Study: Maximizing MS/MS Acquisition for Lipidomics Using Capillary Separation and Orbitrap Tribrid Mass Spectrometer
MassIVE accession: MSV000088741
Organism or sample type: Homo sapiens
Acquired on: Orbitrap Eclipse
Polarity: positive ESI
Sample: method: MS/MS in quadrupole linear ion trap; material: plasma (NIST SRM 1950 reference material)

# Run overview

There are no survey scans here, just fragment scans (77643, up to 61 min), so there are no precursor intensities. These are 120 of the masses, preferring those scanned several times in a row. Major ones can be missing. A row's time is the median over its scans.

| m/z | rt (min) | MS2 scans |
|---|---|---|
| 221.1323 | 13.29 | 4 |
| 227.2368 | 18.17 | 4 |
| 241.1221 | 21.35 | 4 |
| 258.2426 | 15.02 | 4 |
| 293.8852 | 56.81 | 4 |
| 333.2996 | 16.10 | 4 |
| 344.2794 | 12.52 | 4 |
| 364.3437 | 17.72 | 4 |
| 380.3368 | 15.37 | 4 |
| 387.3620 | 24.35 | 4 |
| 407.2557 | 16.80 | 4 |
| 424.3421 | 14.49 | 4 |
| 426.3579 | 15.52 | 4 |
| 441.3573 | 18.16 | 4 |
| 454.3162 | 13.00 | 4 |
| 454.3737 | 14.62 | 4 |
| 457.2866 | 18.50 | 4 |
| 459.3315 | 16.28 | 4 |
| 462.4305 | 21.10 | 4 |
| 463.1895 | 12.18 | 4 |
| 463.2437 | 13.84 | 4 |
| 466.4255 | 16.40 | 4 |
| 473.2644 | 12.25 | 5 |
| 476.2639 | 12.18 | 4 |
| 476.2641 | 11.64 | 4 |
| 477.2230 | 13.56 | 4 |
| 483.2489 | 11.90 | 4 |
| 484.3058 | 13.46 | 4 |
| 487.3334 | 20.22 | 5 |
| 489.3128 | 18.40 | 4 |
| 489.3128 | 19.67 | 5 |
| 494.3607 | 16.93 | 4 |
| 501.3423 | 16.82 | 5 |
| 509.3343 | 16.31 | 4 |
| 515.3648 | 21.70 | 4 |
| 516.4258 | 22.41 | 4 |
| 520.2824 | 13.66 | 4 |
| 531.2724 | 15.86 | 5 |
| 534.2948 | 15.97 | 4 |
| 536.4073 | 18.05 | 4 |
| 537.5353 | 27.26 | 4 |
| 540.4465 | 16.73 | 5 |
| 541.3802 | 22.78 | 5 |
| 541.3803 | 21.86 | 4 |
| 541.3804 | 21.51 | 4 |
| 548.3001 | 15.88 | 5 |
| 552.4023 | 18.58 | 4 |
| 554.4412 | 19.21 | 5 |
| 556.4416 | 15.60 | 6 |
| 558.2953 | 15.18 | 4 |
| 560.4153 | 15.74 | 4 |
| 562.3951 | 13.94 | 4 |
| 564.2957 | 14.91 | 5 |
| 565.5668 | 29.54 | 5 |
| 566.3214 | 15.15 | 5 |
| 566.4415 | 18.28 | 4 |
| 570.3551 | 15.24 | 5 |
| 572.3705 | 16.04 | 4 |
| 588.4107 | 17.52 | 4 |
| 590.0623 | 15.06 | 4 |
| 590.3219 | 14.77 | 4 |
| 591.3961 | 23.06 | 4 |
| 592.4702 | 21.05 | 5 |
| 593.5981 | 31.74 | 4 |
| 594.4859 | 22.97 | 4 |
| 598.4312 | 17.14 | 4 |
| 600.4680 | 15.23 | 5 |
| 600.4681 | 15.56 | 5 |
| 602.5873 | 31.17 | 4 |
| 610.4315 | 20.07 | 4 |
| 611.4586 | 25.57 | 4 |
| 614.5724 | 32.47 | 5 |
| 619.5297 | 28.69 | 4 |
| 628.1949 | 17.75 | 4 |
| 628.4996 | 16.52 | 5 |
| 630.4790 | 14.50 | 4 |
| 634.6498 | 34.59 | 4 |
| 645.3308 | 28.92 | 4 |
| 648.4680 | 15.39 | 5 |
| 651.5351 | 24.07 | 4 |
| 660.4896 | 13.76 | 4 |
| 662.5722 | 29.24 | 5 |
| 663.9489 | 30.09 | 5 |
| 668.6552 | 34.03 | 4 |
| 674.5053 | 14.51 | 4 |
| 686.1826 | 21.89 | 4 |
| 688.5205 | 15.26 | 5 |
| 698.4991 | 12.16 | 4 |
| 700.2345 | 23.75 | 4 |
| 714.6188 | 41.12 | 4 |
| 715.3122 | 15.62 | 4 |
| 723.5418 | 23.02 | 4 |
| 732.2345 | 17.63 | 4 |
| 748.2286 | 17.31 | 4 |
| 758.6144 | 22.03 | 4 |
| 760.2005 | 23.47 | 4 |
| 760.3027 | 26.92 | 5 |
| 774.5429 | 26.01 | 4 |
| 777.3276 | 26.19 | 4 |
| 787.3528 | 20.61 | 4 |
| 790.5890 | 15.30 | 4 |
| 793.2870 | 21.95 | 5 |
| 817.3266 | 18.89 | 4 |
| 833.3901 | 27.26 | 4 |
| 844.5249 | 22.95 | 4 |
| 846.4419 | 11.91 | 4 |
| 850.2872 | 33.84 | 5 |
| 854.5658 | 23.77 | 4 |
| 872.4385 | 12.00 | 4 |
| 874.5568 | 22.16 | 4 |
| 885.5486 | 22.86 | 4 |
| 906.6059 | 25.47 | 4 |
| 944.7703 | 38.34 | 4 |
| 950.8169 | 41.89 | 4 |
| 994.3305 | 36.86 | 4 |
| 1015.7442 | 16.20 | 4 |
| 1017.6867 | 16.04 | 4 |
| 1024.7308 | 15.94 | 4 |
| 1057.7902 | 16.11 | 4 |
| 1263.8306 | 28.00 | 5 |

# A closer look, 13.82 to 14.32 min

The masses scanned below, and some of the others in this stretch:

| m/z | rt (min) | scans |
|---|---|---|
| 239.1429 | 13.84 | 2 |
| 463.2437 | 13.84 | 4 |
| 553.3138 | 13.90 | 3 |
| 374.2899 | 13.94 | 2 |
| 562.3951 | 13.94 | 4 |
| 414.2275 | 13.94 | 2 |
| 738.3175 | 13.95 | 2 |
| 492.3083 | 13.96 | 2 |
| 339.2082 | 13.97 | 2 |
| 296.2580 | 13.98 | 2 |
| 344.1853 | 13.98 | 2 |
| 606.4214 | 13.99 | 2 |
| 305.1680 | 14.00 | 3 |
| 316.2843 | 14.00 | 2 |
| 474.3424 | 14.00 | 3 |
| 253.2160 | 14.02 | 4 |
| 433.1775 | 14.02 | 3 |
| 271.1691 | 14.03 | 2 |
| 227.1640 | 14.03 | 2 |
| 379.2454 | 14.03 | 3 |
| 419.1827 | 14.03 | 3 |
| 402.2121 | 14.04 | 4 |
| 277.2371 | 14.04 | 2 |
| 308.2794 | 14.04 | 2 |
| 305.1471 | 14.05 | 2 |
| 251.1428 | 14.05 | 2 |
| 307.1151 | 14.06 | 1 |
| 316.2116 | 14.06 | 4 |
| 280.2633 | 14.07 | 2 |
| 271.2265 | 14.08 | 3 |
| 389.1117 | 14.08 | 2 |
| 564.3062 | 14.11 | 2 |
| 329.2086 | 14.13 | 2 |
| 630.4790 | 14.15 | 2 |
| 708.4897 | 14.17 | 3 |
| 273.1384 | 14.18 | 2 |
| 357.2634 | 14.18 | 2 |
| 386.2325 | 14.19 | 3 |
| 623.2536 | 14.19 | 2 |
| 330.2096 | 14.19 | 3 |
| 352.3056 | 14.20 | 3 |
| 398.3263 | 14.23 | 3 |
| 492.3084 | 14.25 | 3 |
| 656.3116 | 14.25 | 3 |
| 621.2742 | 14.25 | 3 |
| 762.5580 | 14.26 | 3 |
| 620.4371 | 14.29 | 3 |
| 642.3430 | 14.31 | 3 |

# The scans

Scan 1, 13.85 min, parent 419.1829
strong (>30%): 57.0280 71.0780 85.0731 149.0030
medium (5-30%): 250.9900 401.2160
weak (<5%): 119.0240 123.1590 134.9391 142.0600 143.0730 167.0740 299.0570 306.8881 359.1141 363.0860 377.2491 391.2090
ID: Best ion formula, uncertain: C24H28NaO5+. Another ion of the same compound would help confirm this. Some main peaks are unassigned, so the spectrum may be mixed.

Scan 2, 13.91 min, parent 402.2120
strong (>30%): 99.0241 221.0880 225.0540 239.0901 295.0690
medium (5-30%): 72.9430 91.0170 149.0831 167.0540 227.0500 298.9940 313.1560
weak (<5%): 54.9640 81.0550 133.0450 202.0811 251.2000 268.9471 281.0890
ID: Likely siloxane background ion. A better scan would help confirm this.

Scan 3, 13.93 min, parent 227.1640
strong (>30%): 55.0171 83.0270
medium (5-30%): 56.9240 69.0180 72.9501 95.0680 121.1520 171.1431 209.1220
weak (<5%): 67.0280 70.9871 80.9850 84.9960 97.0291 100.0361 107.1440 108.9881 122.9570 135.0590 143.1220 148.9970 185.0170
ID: Best ion formula, uncertain: C13H23O3+.
Fragment ions:
m/z 55.0171 C3H3O+

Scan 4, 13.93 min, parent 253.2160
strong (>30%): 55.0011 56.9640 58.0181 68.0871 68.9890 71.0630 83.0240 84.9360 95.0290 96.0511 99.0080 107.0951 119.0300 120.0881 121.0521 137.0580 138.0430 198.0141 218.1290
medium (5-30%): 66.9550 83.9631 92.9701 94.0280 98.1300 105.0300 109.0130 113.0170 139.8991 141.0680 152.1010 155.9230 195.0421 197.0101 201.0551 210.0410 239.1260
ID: Formula: undetermined. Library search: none.

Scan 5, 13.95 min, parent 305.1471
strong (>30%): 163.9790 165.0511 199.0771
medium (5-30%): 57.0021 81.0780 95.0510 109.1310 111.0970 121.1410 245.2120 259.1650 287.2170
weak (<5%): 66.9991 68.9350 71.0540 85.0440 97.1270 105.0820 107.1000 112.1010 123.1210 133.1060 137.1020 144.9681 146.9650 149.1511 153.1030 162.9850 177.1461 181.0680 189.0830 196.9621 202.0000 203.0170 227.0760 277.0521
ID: Best ion formula, uncertain: C14H22N2NaO4+. Another ion of the same compound would help confirm this.

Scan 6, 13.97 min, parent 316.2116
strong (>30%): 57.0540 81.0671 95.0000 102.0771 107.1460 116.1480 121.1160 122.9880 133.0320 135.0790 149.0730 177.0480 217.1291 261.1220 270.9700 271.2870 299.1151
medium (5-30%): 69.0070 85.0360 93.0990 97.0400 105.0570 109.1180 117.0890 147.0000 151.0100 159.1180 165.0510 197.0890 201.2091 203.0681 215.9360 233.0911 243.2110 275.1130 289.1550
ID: Best ion formula, uncertain: C16H30NO5+. Some main peaks are unassigned, so the spectrum may be mixed.

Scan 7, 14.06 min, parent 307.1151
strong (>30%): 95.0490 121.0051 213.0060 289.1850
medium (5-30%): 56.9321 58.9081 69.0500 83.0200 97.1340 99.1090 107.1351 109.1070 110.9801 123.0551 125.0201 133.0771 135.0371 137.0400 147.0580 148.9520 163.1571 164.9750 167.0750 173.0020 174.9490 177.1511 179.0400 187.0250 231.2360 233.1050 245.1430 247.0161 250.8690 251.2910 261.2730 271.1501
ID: Best ion formula, uncertain: C14H20NaO6+.

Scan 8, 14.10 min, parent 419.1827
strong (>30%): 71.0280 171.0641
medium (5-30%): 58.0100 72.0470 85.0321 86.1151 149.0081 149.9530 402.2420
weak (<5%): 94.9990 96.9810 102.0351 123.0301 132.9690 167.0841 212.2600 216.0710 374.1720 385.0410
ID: Best ion formula, uncertain: C24H28NaO5+. Another ion of the same compound would help confirm this.
Fragment ions:
m/z 171.0641 C8H11O4+

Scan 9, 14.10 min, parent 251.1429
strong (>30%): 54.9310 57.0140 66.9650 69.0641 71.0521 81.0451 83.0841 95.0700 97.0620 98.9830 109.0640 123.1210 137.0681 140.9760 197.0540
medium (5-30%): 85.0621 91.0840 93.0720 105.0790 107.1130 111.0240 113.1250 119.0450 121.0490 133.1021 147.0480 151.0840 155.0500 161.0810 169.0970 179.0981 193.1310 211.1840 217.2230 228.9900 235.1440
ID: Formula: undetermined. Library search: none.

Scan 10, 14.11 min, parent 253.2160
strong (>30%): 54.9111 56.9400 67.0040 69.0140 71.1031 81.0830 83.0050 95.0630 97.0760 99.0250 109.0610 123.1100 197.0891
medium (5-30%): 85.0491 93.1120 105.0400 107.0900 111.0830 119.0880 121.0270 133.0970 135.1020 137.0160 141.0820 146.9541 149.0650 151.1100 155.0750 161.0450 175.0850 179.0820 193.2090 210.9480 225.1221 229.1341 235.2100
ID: Formula: undetermined. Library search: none.

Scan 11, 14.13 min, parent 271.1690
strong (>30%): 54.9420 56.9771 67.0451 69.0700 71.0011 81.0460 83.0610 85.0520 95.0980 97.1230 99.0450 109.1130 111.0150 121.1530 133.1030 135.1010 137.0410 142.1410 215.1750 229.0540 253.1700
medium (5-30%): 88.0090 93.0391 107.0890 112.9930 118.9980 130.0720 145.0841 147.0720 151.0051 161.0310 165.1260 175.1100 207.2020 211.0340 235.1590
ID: Formula: undetermined. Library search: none.

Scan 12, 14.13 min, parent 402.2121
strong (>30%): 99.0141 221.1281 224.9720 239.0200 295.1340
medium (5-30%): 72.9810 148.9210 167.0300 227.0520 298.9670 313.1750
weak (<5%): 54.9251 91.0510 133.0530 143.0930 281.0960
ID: Likely siloxane background ion. A better scan would help confirm this.

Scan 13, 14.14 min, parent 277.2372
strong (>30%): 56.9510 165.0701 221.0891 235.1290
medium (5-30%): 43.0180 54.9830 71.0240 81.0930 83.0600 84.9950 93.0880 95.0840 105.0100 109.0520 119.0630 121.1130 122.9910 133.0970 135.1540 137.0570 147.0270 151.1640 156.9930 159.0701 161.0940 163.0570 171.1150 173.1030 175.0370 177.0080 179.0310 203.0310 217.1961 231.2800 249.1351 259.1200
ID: Formula: undetermined. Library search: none.

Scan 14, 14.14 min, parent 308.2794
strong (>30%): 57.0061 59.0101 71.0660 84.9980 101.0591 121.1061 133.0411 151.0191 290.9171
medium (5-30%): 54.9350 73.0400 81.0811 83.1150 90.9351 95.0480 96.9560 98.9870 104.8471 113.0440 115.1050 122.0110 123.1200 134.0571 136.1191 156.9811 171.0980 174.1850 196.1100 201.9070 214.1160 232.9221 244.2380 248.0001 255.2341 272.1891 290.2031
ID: Formula: undetermined. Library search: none.

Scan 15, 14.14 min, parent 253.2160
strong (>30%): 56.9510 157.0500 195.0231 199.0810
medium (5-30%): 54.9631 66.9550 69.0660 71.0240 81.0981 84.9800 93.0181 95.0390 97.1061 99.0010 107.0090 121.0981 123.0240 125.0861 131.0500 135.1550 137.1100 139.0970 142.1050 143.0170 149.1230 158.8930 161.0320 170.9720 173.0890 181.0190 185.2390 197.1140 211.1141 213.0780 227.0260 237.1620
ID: Formula: undetermined. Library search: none.

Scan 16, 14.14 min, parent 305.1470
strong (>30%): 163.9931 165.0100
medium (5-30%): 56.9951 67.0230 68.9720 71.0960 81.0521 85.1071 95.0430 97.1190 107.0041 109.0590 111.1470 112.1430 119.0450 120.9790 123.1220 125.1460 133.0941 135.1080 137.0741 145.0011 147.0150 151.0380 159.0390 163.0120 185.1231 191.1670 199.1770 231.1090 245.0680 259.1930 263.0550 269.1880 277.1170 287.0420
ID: Best ion formula, uncertain: C14H22N2NaO4+. Another ion of the same compound would help confirm this.

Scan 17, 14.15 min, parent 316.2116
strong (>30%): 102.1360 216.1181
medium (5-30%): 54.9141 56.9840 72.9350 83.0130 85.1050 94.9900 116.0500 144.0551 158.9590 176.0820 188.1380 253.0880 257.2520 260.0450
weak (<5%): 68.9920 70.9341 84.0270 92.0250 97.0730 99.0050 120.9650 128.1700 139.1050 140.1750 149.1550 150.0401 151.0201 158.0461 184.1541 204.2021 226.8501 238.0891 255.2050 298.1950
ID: Best ion formula, uncertain: C16H30NO5+. Some main peaks are unassigned, so the spectrum may be mixed.

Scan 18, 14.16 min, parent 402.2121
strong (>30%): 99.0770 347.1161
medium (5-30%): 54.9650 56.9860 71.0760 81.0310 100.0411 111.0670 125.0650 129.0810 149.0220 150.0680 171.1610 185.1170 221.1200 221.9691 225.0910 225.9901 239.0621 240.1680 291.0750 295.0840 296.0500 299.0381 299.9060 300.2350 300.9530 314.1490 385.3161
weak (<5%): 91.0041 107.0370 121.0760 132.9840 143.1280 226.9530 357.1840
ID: Likely siloxane background ion. A better scan would help confirm this.

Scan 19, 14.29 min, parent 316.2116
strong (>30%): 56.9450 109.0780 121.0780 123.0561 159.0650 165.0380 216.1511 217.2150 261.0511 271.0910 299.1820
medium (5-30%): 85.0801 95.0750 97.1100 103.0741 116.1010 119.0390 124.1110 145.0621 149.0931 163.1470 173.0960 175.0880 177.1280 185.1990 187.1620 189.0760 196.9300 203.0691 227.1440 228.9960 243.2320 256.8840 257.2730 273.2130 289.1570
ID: Best ion formula, uncertain: C16H30NO5+. Some main peaks are unassigned, so the spectrum may be mixed.

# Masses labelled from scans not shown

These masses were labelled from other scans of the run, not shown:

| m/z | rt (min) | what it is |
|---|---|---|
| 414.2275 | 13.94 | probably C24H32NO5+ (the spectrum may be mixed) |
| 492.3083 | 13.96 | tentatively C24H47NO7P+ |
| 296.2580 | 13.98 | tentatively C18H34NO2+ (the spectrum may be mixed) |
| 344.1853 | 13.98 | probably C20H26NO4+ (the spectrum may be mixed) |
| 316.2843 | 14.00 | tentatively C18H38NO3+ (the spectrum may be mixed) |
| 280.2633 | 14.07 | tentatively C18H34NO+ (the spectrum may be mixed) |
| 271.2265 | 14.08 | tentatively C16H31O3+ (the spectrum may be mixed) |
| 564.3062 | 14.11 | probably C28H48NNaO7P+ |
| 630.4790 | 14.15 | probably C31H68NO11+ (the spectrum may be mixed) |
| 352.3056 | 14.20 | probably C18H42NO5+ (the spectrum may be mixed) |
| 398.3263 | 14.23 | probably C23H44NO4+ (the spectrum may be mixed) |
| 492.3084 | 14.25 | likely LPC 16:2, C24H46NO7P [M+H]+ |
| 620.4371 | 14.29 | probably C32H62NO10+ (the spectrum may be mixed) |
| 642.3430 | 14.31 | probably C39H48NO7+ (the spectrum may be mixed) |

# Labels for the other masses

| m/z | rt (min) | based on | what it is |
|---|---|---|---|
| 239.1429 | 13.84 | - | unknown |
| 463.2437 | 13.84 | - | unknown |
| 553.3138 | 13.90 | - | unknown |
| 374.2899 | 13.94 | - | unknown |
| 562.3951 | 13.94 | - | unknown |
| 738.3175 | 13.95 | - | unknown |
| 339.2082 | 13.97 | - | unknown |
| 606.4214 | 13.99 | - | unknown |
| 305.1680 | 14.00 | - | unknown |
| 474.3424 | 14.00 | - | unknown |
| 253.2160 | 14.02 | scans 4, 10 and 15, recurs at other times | unknown (perhaps background, or a peak's tail) |
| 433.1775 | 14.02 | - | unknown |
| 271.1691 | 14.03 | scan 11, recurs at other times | unknown (perhaps background, or a peak's tail) |
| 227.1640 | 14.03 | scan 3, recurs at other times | tentatively C13H23O3+ (perhaps background, or a peak's tail) |
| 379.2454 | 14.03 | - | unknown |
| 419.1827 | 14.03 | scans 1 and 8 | tentatively C24H28NaO5+ (the spectrum may be mixed) |
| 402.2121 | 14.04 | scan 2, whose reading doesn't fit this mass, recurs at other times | unknown (perhaps background, or a peak's tail) |
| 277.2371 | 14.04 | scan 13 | unknown |
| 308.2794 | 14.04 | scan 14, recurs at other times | unknown (perhaps background, or a peak's tail) |
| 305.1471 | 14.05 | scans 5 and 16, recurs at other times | tentatively C14H22N2NaO4+ (perhaps background, or a peak's tail) |
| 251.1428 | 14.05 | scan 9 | unknown |
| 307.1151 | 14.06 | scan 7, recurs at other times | tentatively C14H20NaO6+ (perhaps background, or a peak's tail) |
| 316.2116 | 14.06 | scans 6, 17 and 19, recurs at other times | tentatively C16H30NO5+ (the spectrum may be mixed) (perhaps background, or a peak's tail) |
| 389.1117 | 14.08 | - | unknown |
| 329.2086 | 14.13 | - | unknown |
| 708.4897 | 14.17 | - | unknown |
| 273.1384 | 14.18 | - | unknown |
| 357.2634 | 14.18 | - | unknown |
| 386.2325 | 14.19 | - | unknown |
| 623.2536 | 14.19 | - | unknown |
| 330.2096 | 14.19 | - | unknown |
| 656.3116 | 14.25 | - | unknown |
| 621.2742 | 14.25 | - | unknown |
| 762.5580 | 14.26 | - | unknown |